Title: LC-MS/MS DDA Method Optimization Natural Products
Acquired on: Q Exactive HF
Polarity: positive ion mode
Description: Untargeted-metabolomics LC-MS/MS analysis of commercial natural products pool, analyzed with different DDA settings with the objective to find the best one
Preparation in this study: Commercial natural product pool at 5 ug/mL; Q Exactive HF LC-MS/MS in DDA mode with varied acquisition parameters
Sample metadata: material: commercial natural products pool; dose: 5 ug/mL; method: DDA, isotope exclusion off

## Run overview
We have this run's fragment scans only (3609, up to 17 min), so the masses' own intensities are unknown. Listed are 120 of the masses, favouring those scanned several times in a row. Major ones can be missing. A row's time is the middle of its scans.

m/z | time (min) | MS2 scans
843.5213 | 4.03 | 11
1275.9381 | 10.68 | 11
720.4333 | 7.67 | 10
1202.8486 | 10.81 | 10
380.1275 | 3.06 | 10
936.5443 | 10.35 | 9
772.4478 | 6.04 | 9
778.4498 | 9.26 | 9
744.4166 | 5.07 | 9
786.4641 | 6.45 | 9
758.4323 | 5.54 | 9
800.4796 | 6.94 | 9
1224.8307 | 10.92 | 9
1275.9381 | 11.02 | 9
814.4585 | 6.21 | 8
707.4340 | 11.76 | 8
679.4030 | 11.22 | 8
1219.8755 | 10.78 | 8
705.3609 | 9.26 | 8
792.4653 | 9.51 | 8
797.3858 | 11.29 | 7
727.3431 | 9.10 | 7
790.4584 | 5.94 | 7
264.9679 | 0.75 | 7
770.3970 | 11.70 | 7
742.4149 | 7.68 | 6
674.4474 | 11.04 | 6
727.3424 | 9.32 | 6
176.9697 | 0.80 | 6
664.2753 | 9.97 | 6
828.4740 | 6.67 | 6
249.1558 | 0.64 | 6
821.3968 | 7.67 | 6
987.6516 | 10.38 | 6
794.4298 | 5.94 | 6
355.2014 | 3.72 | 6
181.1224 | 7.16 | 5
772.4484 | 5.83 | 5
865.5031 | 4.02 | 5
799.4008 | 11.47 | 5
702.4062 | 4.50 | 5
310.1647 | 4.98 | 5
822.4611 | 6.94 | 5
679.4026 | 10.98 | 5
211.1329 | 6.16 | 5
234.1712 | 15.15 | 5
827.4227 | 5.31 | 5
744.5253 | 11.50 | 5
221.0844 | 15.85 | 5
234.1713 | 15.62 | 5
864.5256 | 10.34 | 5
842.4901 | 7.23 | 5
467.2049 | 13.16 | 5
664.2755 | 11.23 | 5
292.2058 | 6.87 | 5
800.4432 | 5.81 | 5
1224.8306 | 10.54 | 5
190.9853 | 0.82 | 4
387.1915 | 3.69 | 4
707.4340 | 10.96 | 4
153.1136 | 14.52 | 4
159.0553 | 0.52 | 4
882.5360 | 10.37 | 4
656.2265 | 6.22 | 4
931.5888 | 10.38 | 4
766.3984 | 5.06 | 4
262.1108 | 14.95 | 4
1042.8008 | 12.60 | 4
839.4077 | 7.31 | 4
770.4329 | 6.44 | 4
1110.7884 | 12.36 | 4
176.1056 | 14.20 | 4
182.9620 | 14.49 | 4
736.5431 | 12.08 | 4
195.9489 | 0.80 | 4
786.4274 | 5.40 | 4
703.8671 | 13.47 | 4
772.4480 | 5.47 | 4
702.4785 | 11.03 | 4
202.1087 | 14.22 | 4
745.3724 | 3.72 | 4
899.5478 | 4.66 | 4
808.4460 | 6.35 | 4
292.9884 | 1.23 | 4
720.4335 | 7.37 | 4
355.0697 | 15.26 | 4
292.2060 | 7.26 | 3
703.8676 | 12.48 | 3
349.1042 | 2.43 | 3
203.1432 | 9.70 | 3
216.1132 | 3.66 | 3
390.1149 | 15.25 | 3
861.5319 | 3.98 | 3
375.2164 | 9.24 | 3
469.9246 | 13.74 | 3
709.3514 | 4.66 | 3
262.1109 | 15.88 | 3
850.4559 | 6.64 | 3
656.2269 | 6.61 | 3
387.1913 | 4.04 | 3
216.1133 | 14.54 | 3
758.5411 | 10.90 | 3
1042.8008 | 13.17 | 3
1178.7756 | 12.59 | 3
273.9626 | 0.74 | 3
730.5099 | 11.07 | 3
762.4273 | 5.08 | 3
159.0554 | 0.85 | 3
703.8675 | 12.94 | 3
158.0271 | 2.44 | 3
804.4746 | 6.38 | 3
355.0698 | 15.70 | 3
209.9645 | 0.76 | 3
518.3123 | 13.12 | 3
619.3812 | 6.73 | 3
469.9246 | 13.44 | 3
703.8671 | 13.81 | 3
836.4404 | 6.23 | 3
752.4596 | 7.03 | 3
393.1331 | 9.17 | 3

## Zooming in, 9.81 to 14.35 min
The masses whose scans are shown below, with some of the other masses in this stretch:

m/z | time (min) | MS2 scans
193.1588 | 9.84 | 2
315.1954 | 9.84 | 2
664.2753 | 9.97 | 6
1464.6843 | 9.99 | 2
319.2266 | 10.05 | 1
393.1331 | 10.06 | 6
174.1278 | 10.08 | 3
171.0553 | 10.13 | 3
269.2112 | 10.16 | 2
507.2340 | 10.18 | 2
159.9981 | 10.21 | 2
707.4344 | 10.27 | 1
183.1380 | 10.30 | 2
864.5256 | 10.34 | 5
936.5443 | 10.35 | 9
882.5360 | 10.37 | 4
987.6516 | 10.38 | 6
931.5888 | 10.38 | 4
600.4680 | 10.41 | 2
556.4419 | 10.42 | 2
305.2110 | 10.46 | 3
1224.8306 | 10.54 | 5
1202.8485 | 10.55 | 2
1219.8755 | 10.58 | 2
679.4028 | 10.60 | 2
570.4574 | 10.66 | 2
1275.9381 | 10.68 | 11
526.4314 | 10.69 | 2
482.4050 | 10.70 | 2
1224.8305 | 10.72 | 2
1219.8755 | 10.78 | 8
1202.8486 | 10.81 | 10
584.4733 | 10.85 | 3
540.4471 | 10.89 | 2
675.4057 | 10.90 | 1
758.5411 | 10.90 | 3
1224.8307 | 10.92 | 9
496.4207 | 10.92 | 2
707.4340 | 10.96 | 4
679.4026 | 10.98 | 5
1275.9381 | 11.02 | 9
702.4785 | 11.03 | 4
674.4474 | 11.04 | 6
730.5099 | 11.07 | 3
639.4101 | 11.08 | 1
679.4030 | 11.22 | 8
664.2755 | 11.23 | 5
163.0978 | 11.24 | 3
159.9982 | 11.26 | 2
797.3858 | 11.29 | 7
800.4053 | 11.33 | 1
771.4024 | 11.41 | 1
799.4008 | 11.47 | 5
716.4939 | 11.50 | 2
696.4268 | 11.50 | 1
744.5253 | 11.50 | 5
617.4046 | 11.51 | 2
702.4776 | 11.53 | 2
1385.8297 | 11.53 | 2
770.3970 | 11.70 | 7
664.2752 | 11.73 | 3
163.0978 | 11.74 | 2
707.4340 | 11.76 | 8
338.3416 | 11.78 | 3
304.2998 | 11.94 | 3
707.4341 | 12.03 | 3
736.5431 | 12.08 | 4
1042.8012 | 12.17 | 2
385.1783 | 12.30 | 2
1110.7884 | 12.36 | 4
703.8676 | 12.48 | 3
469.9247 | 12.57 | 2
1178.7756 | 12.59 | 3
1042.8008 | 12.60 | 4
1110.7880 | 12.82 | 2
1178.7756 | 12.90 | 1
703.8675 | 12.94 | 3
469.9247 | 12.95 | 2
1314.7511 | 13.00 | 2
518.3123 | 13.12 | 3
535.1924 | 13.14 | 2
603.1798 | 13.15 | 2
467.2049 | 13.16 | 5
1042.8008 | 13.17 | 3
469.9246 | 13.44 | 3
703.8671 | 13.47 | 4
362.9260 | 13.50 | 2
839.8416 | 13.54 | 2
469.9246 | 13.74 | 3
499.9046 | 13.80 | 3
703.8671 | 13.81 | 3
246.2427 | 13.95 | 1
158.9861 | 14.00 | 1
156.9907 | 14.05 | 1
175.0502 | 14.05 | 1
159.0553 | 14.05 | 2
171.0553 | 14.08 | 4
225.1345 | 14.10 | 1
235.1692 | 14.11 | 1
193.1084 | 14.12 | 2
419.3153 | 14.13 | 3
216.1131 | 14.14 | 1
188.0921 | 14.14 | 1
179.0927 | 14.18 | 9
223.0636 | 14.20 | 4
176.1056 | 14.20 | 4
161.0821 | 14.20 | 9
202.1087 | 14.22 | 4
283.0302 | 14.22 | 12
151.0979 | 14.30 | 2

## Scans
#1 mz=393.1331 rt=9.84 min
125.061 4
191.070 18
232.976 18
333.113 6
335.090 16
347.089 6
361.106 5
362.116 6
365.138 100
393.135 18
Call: Ion C23H21O6+, likely [M+H-H2O]+ of C23H22O7; structure open. Estimated probability 0.95.
Candidates for C23H22O7 [M+H-H2O]+, with the chance of each:
Sarcolobine, COc1cc2c(cc1OC)C1(O)C(=O)c3ccc4c(c3OC1CO2)C1C(O4)C1(C)C: 15%
[IIN-based: Match], C=C(C)C1Cc2c(ccc3c2OC2COc4cc(OC)c(OC)cc4C2(O)C3=O)O1: 11%
none of these: 74%
Peak assignments:
125.061 = C7H9O2+
191.070 = C11H11O3+
333.113 = C21H17O4+ loss of C2H4O2
365.138 = C22H21O5+ loss of CO
393.135 = C23H21O6+ (precursor)

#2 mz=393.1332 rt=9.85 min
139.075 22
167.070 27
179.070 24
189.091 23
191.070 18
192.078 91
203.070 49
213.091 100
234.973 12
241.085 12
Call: The ion is C23H21O6+. Estimated probability 0.94.
Candidates, with the chance of each:
CC1(C)C=Cc2c(ccc3c2OC2COc4cc5c(cc4C2C3=O)OCCO5)O1 as [M+H]+: 32%
alpha-Toxicarol, COc1cc2c(cc1OC)C1C(=O)c3c(O)cc4c(c3OC1CO2)C=CC(C)(C)O4 as [M+H-H2O]+: 5%
Amorphigenin, C=C(CO)C1Cc2c(ccc3c2OC2COc4cc(OC)c(OC)cc4C2C3=O)O1 as [M+H-H2O]+: 3%
none of these: 60%
Peak assignments:
139.075 = C8H11O2+
167.070 = C9H11O3+
179.070 = C10H11O3+
189.091 = C12H13O2+
191.070 = C11H11O3+
192.078 = C11H12O3+•
203.070 = C12H11O3+
213.091 = C14H13O2+

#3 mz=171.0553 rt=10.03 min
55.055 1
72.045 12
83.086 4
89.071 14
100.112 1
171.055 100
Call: Fragments with one fitting formula: 89.071 C3H9N2O+, 55.055 C4H7+. No confident formula. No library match.

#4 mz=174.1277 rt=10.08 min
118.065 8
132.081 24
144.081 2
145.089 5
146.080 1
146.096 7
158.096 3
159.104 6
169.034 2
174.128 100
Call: Likely 2,2,4-Trimethyl-1,2-dihydroquinoline, CC1=CC(C)(C)Nc2ccccc21 or a close isomer (C12H15N, [M+H]+). Estimated probability 0.72. Likely class: Quinolines and derivatives.
Candidates for C12H15N [M+H]+, with the chance of each:
2,2,4-Trimethyl-1,2-dihydroquinoline, CC1=CC(C)(C)Nc2ccccc21: 47%
none of these: 53%
Peak assignments:
118.065 = C8H8N+ loss of C4H8
132.081 = C9H10N+ loss of C3H6
144.081 = C10H10N+ loss of C2H6
145.089 = C10H11N+•
146.096 = C10H12N+ loss of C2H4
158.096 = C11H12N+ loss of CH4
159.104 = C11H13N+•
174.128 = C12H16N+ (precursor)

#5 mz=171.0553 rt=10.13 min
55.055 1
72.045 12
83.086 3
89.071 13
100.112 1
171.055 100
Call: Best ion formula, uncertain: C10H7N2O+. Possibly formed in the source.

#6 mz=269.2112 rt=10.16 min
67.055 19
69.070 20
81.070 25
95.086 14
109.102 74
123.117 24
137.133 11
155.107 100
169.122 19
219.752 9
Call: The ion is C16H29O3+. Estimated probability 0.99.
Peak assignments:
67.055 = C5H7+
69.070 = C5H9+
81.070 = C6H9+
95.086 = C7H11+
109.102 = C8H13+
123.117 = C9H15+
137.133 = C10H17+
155.107 = C9H15O2+
169.122 = C10H17O2+

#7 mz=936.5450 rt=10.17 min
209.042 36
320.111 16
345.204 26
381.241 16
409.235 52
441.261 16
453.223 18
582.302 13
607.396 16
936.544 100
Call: Likely Rapamycin, COC1CC2CCC(C)C(O)(O2)C(=O)C(=O)N2CCCCC2C(=O)OC(C(C)CC2CCC(O)C(OC)C2)CC(=O)C(C)C=C(C)C(O)C(OC)C(=O)C(C)CC(C)C=CC=CC=C1C (C51H79NO13, [M+Na]+). Estimated probability 0.71. Likely class: Peptidomimetics.
Candidates for C51H79NO13 [M+Na]+, with the chance of each:
Rapamycin, COC1CC2CCC(C)C(O)(O2)C(=O)C(=O)N2CCCCC2C(=O)OC(C(C)CC2CCC(O)C(OC)C2)CC(=O)C(C)C=C(C)C(O)C(OC)C(=O)C(C)CC(C)C=CC=CC=C1C: 71%
COC1CC2CCC(C)C(OC)(O2)C(=O)C(=O)N2CCCCC2C(=O)OC(C(C)CC2CCC(O)C(OC)C2)CC(=O)C(C)C=C(C)C(O)C(OC)C(=O)C(C)CCC=CC=CC=C1C: 4%
COC1CC2CCC(C)C(O)(O2)C(=O)C(=O)N2CCCCC2C(=O)OC(C(C)CC2CCC(O)C(CO)C2)CC(=O)C(C)=CC(C)C(O)C(OC)C(=O)C(C)CC(C)C=CC=CC=C1C: 3%
none of these: 22%
Peak assignments:
209.042 = C8H10NaO5+
320.111 = C14H19NNaO6+
345.204 = C19H30NaO4+
381.241 = C23H34NaO3+
409.235 = C24H34NaO4+
441.261 = C25H38NaO5+
582.302 = C28H47NaO11+•
936.544 = C51H79NNaO13+ (precursor)

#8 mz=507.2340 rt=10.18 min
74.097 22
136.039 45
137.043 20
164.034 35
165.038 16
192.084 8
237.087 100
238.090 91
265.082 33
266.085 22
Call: Ion C25H35N2O9+, likely [M+H]+ of C25H34N2O9; structure open. Estimated probability 0.90. Likely class: Benzene and substituted derivatives.
Candidates for C25H34N2O9 [M+H]+, with the chance of each:
Antimycin A4, CCCCC1C(=O)OC(C)C(NC(=O)c2cccc(NC=O)c2O)C(=O)OC(C)C1OC(=O)CCC: 13%
CCCC1C(=O)OC(C)C(NC(=O)c2cccc(NC=O)c2O)C(=O)OC(C)C1OC(=O)CC(C)C: 8%
Antimycin A4a, CCCCC1C(=O)OC(C)C(NC(=O)c2cccc(NC=O)c2O)C(=O)OC(C)C1OC(=O)C(C)C: 7%
Antimycin A20, CCCCCCC1C(=O)OC(C)C(NC(=O)c2cccc(NC=O)c2O)C(=O)OC(C)C1OC(C)=O: 5%
none of these: 67%
Peak assignments:
74.097 = C4H12N+
136.039 = C7H6NO2+
164.034 = C8H6NO3+
237.087 = C11H13N2O4+
265.082 = C12H13N2O5+

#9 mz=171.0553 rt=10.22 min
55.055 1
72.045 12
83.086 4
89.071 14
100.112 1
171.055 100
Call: Fragments with one fitting formula: 89.071 C3H9N2O+. No confident formula. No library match.

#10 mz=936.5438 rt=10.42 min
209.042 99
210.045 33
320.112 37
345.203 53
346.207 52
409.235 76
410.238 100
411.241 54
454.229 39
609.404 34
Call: Rapamycin, COC1CC2CCC(C)C(O)(O2)C(=O)C(=O)N2CCCCC2C(=O)OC(C(C)CC2CCC(O)C(OC)C2)CC(=O)C(C)C=C(C)C(O)C(OC)C(=O)C(C)CC(C)C=CC=CC=C1C or a close isomer (C51H79NO13, [M+Na]+). Estimated probability 0.96.
Candidates for C51H79NO13 [M+Na]+, with the chance of each:
Rapamycin, COC1CC2CCC(C)C(O)(O2)C(=O)C(=O)N2CCCCC2C(=O)OC(C(C)CC2CCC(O)C(OC)C2)CC(=O)C(C)C=C(C)C(O)C(OC)C(=O)C(C)CC(C)C=CC=CC=C1C: 36%
COC1C(=O)C(C)CC(C)C=CC=CC=C(C)C(CO)CC2CCC(C)C(O)(O2)C(=O)C(=O)N2CCCCC2C(=O)OC(C(C)CC2CCC(O)C(CO)C2)CC(=O)C(C)=CC(C)C1O: 7%
COC1CC2CCC(C)C(O)(O2)C(=O)C(=O)N2CCCCC2C(=O)OC(C(C)CC2CCC(O)C(OC)C2)CC(=O)C(C)C=C(C)C(OC)C(O)C(=O)C(C)CC(C)C=CC=CC=C1C: 6%
COC1CC2CCC(C)C(=O)C(O)(O2)C(=O)N2CCCCC2C(=O)OC(C(C)CC2CCC(O)C(OC)C2)CC(=O)C(C)C=C(C)C(O)C(OC)C(=O)C(C)CC(C)C=CC=CC=C1C: 5%
COC1CC2CCC(C)C(O)(O2)C(=O)C(=O)N2CCCCC2C(=O)OC(C(C)CC2CCC(O)C(CO)C2)CC(=O)C(C)=CC(C)C(O)C(OC)C(=O)C(C)CC(C)C=CC=CC=C1C: 5%
none of these: 41%
Peak assignments:
209.042 = C8H10NaO5+
409.235 = C24H34NaO4+
410.238 = C18H36NO9+
411.241 = C25H33NO4+•
454.229 = C19H36NO11+
609.404 = C37H55NO6+•

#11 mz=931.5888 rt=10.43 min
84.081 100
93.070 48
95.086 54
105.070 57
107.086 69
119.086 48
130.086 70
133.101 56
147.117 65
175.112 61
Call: This mass peaks at the same time as that of scan 7, and the two masses fit one molecule, C51H79NO13, as [M+Na]+ there and [M+NH4]+ here. Likely Rapamycin, COC1CC2CCC(C)C(O)(O2)C(=O)C(=O)N2CCCCC2C(=O)OC(C(C)CC2CCC(O)C(OC)C2)CC(=O)C(C)C=C(C)C(O)C(OC)C(=O)C(C)CC(C)C=CC=CC=C1C (C51H79NO13, [M+NH4]+). Estimated probability 0.78. Likely class: Peptidomimetics.
Candidates for C51H79NO13 [M+NH4]+, with the chance of each:
Rapamycin, COC1CC2CCC(C)C(O)(O2)C(=O)C(=O)N2CCCCC2C(=O)OC(C(C)CC2CCC(O)C(OC)C2)CC(=O)C(C)C=C(C)C(O)C(OC)C(=O)C(C)CC(C)C=CC=CC=C1C: 78%
Seco Rapamycin, COC(CC1CCC(C)C(O)(C(=O)C(=O)N2CCCCC2C(=O)O)O1)C(C)=CC=CC=CC(C)CC(C)C(=O)C(OC)C(O)C(C)=CC(C)C(=O)C=CC(C)CC1CCC(O)C(OC)C1: 4%
none of these: 18%
Peak assignments:
84.081 = C5H10N+ tetrahydropyridinium (piperidine type)
93.070 = C7H9+
95.086 = C7H11+
105.070 = C8H9+
107.086 = C8H11+
119.086 = C9H11+
130.086 = C6H12NO2+
133.101 = C10H13+
147.117 = C11H15+
175.112 = C12H15O+

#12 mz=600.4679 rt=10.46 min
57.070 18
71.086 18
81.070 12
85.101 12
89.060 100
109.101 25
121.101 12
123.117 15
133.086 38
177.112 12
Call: The ion is C30H66NO10+. Estimated probability 1.00.
Peak assignments:
57.070 = C4H9+
71.086 = C5H11+
81.070 = C6H9+
85.101 = C6H13+
89.060 = C4H9O2+
109.101 = C8H13+
121.101 = C9H13+
123.117 = C9H15+
133.086 = C6H13O3+
177.112 = C8H17O4+

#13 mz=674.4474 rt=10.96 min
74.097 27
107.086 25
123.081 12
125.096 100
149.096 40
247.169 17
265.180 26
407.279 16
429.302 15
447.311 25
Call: The ion is C35H64NO11+. Estimated probability 1.00. Likely class: Fatty Acyls.
Peak assignments:
107.086 = C8H11+
123.081 = C8H11O+
125.096 = C8H13O+
149.096 = C10H13O+
247.169 = C16H23O2+
265.180 = C16H25O3+
407.279 = C24H39O5+

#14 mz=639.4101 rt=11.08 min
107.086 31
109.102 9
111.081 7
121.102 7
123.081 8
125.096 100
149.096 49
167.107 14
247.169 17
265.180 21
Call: The ion is C35H59O10+. Estimated probability 0.99.
Peak assignments:
107.086 = C8H11+
109.102 = C8H13+
111.081 = C7H11O+
121.102 = C9H13+
123.081 = C8H11O+
125.096 = C8H13O+
149.096 = C10H13O+
167.107 = C10H15O2+
247.169 = C16H23O2+
265.180 = C16H25O3+

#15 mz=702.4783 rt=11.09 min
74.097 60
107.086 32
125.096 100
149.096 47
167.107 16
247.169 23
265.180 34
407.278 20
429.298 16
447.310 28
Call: The ion is C37H68NO11+. Estimated probability 0.99. Likely class: Fatty Acyls.
Peak assignments:
107.086 = C8H11+
125.096 = C8H13O+
149.096 = C10H13O+
167.107 = C10H15O2+
247.169 = C16H23O2+
265.180 = C16H25O3+

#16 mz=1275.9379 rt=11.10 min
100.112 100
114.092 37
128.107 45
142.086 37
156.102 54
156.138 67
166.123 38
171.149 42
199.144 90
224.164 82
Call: The ion is C66H123N12O12+. Estimated probability 0.91.
Peak assignments:
100.112 = C6H14N+
114.092 = C6H12NO+
128.107 = C7H14NO+
142.086 = C7H12NO2+
156.102 = C8H14NO2+
156.138 = C9H18NO+
166.123 = C10H16NO+
171.149 = C9H19N2O+
199.144 = C10H19N2O2+
224.164 = C13H22NO2+

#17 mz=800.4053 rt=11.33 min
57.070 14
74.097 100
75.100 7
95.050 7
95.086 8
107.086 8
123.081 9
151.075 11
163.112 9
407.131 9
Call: Fragments with one fitting formula: 163.112 C11H15O+, 123.081 C8H11O+, 107.086 C8H11+, 95.086 C7H11+. No confident formula. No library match.

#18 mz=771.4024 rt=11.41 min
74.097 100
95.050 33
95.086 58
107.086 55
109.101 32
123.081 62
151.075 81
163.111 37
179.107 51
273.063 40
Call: Fragments with one fitting formula: 123.081 C8H11O+, 109.101 C8H13+, 107.086 C8H11+, 95.086 C7H11+, 95.050 C6H7O+, 74.097 C4H12N+. No confident formula. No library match.

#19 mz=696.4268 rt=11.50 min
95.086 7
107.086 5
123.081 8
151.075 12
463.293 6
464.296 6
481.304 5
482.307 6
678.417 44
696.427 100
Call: Mass differences fit H2O to 678.417. Formula candidates: C44H58NO6+, score 0.85. Assuming C44H58NO6+: fragments: 678.417 C44H56NO5+, 482.307 C33H40NO2+, 464.296 C33H38NO+, 151.075 C9H11O2+, 123.081 C8H11O+, 107.086 C8H11+, 95.086 C7H11+. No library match.

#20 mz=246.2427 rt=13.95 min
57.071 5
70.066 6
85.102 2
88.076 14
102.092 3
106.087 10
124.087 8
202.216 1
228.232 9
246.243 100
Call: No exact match. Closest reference: Lauryldiethanolamine, CCCCCCCCCCCCN(CCO)CCO ([M+H]+ 274.2741), shifted by -28.0313 (-C2H4). So [M+H]+ of C14H31NO2. Probably C2H4 fewer (chain two carbons shorter); the site is not known. The scaffold is a hypothesis.
Peak assignments:
57.071 = C4H9+
70.066 = C4H8N+
85.102 = C6H13+
88.076 = C4H10NO+
102.092 = C5H12NO+
106.087 = C4H12NO2+
202.216 = C12H28NO+ loss of C2H4O
228.232 = C14H30NO+ loss of H2O
246.243 = C14H32NO2+ (precursor)

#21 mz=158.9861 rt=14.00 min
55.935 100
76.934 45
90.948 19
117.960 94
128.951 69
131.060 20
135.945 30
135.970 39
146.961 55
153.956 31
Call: Reads as inorganic or metal-containing ion. Estimated probability 0.80.

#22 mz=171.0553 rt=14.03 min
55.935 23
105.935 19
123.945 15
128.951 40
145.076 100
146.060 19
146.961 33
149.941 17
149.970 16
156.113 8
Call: No confident formula. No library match.

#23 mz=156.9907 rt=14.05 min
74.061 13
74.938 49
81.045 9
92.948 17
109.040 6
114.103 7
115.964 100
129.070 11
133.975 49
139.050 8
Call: Reads as inorganic or metal-containing ion. Estimated probability 0.80.

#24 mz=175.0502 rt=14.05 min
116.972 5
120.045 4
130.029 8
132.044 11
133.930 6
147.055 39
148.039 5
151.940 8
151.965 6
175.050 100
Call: Best ion formula, uncertain: C9H7N2O2+. This spectrum alone may not be enough to confirm it. Estimated probability 0.84.
Candidates for C9H6N2O2 [M+H]+, with the chance of each:
Toluene diisocyanate, Cc1ccc(N=C=O)cc1N=C=O: 53%
toluene 2,6-diisocyanate, Cc1c(N=C=O)cccc1N=C=O: 8%
none of these: 39%
Peak assignments:
120.045 = C7H6NO+ loss of C2HNO
132.044 = C8H6NO+ loss of HNCO
147.055 = C8H7N2O+ loss of CO
148.039 = C8H6NO2+ loss of HCN
175.050 = C9H7N2O2+ (precursor)

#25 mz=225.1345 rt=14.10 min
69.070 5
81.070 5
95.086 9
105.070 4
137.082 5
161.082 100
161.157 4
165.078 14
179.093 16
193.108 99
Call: The ion is C10H17N4O2+. Estimated probability 0.97.
Peak assignments:
69.070 = C5H9+
81.070 = C6H9+
95.086 = C7H11+
105.070 = C8H9+
137.082 = C6H9N4+ loss of C4H8O2
161.082 = C8H9N4+
165.078 = C7H9N4O+ loss of C3H8O
179.093 = C8H11N4O+ loss of C2H6O
193.108 = C9H13N4O+ loss of CH4O

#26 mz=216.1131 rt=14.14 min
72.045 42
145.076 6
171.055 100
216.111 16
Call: Ion C12H14N3O+, likely [M+H]+ of C12H13N3O; structure open. Estimated probability 0.96.
Peak assignments:
72.045 = C3H6NO+
145.076 = C9H9N2+ loss of C3H5NO
171.055 = C10H7N2O+ loss of C2H7N
216.111 = C12H14N3O+ (precursor)

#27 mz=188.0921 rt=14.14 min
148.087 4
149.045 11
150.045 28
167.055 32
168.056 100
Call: Reads as siloxane background ion. A better scan would help confirm this. Estimated probability 0.93.

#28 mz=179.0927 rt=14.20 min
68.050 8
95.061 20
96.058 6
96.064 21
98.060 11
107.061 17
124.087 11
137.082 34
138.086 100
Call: The ion is C8H11N4O+. A better scan would help confirm this. Some main peaks are unassigned, so the spectrum may be mixed.

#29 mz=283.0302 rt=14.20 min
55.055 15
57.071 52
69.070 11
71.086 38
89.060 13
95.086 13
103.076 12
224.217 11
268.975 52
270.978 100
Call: Reads as inorganic or metal-containing ion. A better scan would help confirm this. Estimated probability 0.78.

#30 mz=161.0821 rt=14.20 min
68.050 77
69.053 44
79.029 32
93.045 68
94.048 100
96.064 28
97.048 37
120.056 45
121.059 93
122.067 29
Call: Best ion formula, uncertain: C8H9N4+. Some main peaks are unassigned, so the spectrum may be mixed.

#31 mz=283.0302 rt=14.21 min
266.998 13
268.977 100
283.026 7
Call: Reads as inorganic or metal-containing ion. Estimated probability 0.80.

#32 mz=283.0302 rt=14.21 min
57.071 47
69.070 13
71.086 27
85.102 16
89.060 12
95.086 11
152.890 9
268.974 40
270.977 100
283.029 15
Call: Reads as inorganic or metal-containing ion. A better scan would help confirm this. Estimated probability 0.78.

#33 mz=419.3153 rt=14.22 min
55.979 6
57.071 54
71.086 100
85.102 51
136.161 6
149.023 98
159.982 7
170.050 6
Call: Ion C26H43O4+, likely [M+H]+ of C26H42O4; structure open. Estimated probability 0.97. Likely class: Benzene and substituted derivatives.
Peak assignments:
57.071 = C4H9+
71.086 = C5H11+
85.102 = C6H13+
149.023 = C8H5O3+

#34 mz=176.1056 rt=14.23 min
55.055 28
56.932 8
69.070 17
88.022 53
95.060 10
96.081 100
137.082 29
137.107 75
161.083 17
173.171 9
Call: Fragments with one fitting formula: 161.083 C8H9N4+, 137.082 C6H9N4+, 96.081 C6H10N+. No confident formula. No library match.

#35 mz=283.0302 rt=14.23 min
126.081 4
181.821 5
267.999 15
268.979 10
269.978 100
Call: Reads as inorganic or metal-containing ion. A better scan would help confirm this. Estimated probability 0.78.

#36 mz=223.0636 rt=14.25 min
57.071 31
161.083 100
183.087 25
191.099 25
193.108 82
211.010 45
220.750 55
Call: Reads as inorganic or metal-containing ion. A better scan would help confirm this. Estimated probability 0.78.

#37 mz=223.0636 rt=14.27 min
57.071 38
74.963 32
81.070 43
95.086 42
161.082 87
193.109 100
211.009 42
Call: Reads as inorganic or metal-containing ion. A better scan would help confirm this. Estimated probability 0.78.

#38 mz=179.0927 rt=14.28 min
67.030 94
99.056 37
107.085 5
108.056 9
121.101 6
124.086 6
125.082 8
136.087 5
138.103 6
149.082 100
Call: Best ion formula, uncertain: C8H11N4O+. Estimated probability 0.79.
Peak assignments:
67.030 = C3H3N2+
99.056 = C4H7N2O+ loss of C4H4N2
108.056 = C5H6N3+ loss of C3H5NO
124.086 = C6H10N3+ loss of C2HNO
125.082 = C5H9N4+ loss of C3H2O
136.087 = C7H10N3+ loss of HNCO
149.082 = C7H9N4+ loss of CH2O

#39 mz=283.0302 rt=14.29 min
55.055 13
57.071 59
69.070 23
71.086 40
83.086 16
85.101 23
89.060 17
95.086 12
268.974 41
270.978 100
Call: Reads as inorganic or metal-containing ion. A better scan would help confirm this. Estimated probability 0.78.

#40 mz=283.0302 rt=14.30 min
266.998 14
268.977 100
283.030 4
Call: Reads as inorganic or metal-containing ion. Estimated probability 0.80.

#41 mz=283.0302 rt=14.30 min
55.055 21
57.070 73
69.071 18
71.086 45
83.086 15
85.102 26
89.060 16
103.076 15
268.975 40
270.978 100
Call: Reads as inorganic or metal-containing ion. A better scan would help confirm this. Estimated probability 0.78.

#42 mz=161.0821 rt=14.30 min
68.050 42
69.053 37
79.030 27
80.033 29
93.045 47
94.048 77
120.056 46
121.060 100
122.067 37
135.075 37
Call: Best ion formula, uncertain: C8H9N4+. Some main peaks are unassigned, so the spectrum may be mixed.

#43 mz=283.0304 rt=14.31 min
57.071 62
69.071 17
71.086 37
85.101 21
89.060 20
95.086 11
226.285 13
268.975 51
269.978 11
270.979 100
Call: Reads as inorganic or metal-containing ion. A better scan would help confirm this. Estimated probability 0.78.

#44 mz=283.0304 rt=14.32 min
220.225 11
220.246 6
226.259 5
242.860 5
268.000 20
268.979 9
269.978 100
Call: Reads as inorganic or metal-containing ion. A better scan would help confirm this. Estimated probability 0.78.

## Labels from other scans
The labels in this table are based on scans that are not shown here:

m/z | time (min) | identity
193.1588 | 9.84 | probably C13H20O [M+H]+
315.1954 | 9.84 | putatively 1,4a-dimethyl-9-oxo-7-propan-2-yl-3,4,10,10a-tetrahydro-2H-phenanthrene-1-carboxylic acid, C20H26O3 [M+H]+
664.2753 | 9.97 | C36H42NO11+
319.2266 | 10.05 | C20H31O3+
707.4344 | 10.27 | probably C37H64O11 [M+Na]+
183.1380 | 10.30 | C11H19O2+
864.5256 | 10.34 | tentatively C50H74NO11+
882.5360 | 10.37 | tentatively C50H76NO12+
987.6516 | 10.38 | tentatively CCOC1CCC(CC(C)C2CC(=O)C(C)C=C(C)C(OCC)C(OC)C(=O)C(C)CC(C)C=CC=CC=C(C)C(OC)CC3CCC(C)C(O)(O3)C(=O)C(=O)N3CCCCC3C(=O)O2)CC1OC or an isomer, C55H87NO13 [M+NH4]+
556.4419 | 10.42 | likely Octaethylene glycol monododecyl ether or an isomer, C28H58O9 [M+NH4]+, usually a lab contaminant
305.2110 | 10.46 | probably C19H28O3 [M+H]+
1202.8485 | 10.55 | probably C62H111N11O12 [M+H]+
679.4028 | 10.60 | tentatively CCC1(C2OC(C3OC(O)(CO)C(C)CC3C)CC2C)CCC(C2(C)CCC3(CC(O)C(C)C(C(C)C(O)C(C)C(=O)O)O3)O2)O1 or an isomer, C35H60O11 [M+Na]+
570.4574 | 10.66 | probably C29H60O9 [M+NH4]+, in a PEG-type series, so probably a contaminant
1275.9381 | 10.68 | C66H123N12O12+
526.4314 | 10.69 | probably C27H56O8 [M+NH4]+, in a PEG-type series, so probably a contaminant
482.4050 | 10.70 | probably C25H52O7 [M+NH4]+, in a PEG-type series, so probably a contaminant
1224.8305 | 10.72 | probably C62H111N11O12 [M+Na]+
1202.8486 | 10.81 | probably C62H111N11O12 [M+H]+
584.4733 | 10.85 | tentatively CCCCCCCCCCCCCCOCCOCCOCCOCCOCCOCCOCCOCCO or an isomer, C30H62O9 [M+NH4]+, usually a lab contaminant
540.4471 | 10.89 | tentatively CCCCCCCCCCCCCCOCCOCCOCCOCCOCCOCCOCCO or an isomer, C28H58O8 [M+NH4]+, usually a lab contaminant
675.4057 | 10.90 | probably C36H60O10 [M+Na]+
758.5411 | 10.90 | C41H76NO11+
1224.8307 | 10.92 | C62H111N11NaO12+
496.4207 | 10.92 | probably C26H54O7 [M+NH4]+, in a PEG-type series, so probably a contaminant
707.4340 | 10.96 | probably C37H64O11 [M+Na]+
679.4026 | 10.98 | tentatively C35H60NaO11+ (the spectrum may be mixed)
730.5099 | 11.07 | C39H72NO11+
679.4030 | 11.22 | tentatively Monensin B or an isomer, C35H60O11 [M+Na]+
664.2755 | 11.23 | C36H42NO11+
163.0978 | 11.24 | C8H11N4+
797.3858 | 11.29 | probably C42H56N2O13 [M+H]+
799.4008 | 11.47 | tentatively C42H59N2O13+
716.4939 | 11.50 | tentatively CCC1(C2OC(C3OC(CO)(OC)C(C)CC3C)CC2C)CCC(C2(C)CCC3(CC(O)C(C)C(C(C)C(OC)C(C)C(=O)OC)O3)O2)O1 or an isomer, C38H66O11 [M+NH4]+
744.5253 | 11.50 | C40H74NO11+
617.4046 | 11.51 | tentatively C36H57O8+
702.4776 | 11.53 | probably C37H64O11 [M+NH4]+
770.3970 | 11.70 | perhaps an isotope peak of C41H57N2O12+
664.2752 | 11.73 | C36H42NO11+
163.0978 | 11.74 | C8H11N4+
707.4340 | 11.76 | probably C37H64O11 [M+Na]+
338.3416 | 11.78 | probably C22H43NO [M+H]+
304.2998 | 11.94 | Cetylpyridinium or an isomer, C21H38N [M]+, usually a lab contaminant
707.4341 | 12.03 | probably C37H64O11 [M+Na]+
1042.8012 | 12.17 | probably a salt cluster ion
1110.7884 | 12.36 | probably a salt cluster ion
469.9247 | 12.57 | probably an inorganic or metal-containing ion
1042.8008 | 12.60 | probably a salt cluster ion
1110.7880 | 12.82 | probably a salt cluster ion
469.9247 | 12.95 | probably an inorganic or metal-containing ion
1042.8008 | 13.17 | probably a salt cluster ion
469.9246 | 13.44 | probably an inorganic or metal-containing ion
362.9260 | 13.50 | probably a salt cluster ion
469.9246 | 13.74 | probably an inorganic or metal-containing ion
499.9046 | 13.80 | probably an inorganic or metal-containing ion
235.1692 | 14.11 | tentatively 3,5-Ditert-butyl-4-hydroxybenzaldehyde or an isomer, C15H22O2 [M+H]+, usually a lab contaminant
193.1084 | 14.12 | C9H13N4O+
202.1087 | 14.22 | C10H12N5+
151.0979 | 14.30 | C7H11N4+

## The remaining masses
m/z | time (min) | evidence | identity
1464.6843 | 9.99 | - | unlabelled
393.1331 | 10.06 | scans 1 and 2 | probably C23H22O7 [M+H-H2O]+
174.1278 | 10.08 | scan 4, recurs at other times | likely 2,2,4-Trimethyl-1,2-dihydroquinoline or an isomer, C12H15N [M+H]+, usually a lab contaminant (perhaps background, or a peak's tail)
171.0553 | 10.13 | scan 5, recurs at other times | tentatively C10H7N2O+ (perhaps background, or a peak's tail)
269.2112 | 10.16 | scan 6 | C16H29O3+
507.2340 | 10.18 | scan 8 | probably C25H34N2O9 [M+H]+
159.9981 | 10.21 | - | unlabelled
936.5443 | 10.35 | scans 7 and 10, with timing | probably [M+Na]+ of the molecule that gives 931.5888 (likely Rapamycin)
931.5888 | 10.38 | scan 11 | likely Rapamycin, C51H79NO13 [M+NH4]+
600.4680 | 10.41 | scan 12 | C30H66NO10+
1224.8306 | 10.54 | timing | probably [M+Na]+ of the molecule that gives 1202.8485 (C62H111N11O12)
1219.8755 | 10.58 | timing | probably [M+NH4]+ of the molecule that gives 1202.8485 (C62H111N11O12)
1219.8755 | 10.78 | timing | probably [M+NH4]+ of the molecule that gives 1202.8486 (C62H111N11O12)
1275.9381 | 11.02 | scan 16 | C66H123N12O12+
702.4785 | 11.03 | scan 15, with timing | probably [M+NH4]+ of the molecule that gives 707.4340 (C37H64O11)
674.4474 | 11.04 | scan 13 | C35H64NO11+
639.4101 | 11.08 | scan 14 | C35H59O10+
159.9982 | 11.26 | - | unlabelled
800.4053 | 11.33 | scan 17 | unlabelled
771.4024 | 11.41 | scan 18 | unlabelled
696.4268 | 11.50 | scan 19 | unlabelled
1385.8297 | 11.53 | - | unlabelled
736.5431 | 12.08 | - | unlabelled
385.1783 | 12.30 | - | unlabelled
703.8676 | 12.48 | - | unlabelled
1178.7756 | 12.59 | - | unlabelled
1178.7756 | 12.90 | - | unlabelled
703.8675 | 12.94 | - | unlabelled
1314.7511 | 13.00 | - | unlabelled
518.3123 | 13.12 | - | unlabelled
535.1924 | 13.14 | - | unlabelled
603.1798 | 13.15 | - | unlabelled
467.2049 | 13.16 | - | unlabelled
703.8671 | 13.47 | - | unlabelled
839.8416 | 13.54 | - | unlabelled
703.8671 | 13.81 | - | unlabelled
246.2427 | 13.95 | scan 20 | probably C14H31NO2 [M+H]+
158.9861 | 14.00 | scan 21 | probably an inorganic or metal-containing ion
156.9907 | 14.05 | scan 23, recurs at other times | probably an inorganic or metal-containing ion (perhaps background, or a peak's tail)
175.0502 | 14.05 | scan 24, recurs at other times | tentatively C9H7N2O2+ (perhaps background, or a peak's tail)
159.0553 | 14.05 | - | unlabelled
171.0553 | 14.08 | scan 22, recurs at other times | unlabelled (perhaps background, or a peak's tail)
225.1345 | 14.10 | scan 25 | C10H17N4O2+
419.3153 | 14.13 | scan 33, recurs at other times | probably C26H42O4 [M+H]+ (perhaps background, or a peak's tail)
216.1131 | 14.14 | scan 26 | probably C12H13N3O [M+H]+
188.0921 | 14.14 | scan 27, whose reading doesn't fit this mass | unlabelled
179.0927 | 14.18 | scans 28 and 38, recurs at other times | probably C8H11N4O+ (the spectrum may be mixed) (perhaps background, or a peak's tail)
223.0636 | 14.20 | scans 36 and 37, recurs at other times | probably an inorganic or metal-containing ion (perhaps background, or a peak's tail)
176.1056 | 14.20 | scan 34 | unlabelled
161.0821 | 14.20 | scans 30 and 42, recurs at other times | tentatively C8H9N4+ (the spectrum may be mixed) (perhaps background, or a peak's tail)
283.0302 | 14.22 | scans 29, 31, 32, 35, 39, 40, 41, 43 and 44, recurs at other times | probably an inorganic or metal-containing ion (perhaps background, or a peak's tail)

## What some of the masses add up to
- At 10.38 min, 2 masses probably come from one molecule, likely Rapamycin (C51H79NO13): 931.5888 [M+NH4]+ and 936.5443 [M+Na]+.
- At 10.55 min, 3 masses probably come from one molecule, C62H111N11O12: 1202.8485 [M+H]+, 1224.8306 [M+Na]+ and 1219.8755 [M+NH4]+.
- At 10.81 min, 2 masses probably come from one molecule, C62H111N11O12: 1202.8486 [M+H]+ and 1219.8755 [M+NH4]+.
- At 10.96 min, 2 masses probably come from one molecule, C37H64O11: 707.4340 [M+Na]+ and 702.4785 [M+NH4]+.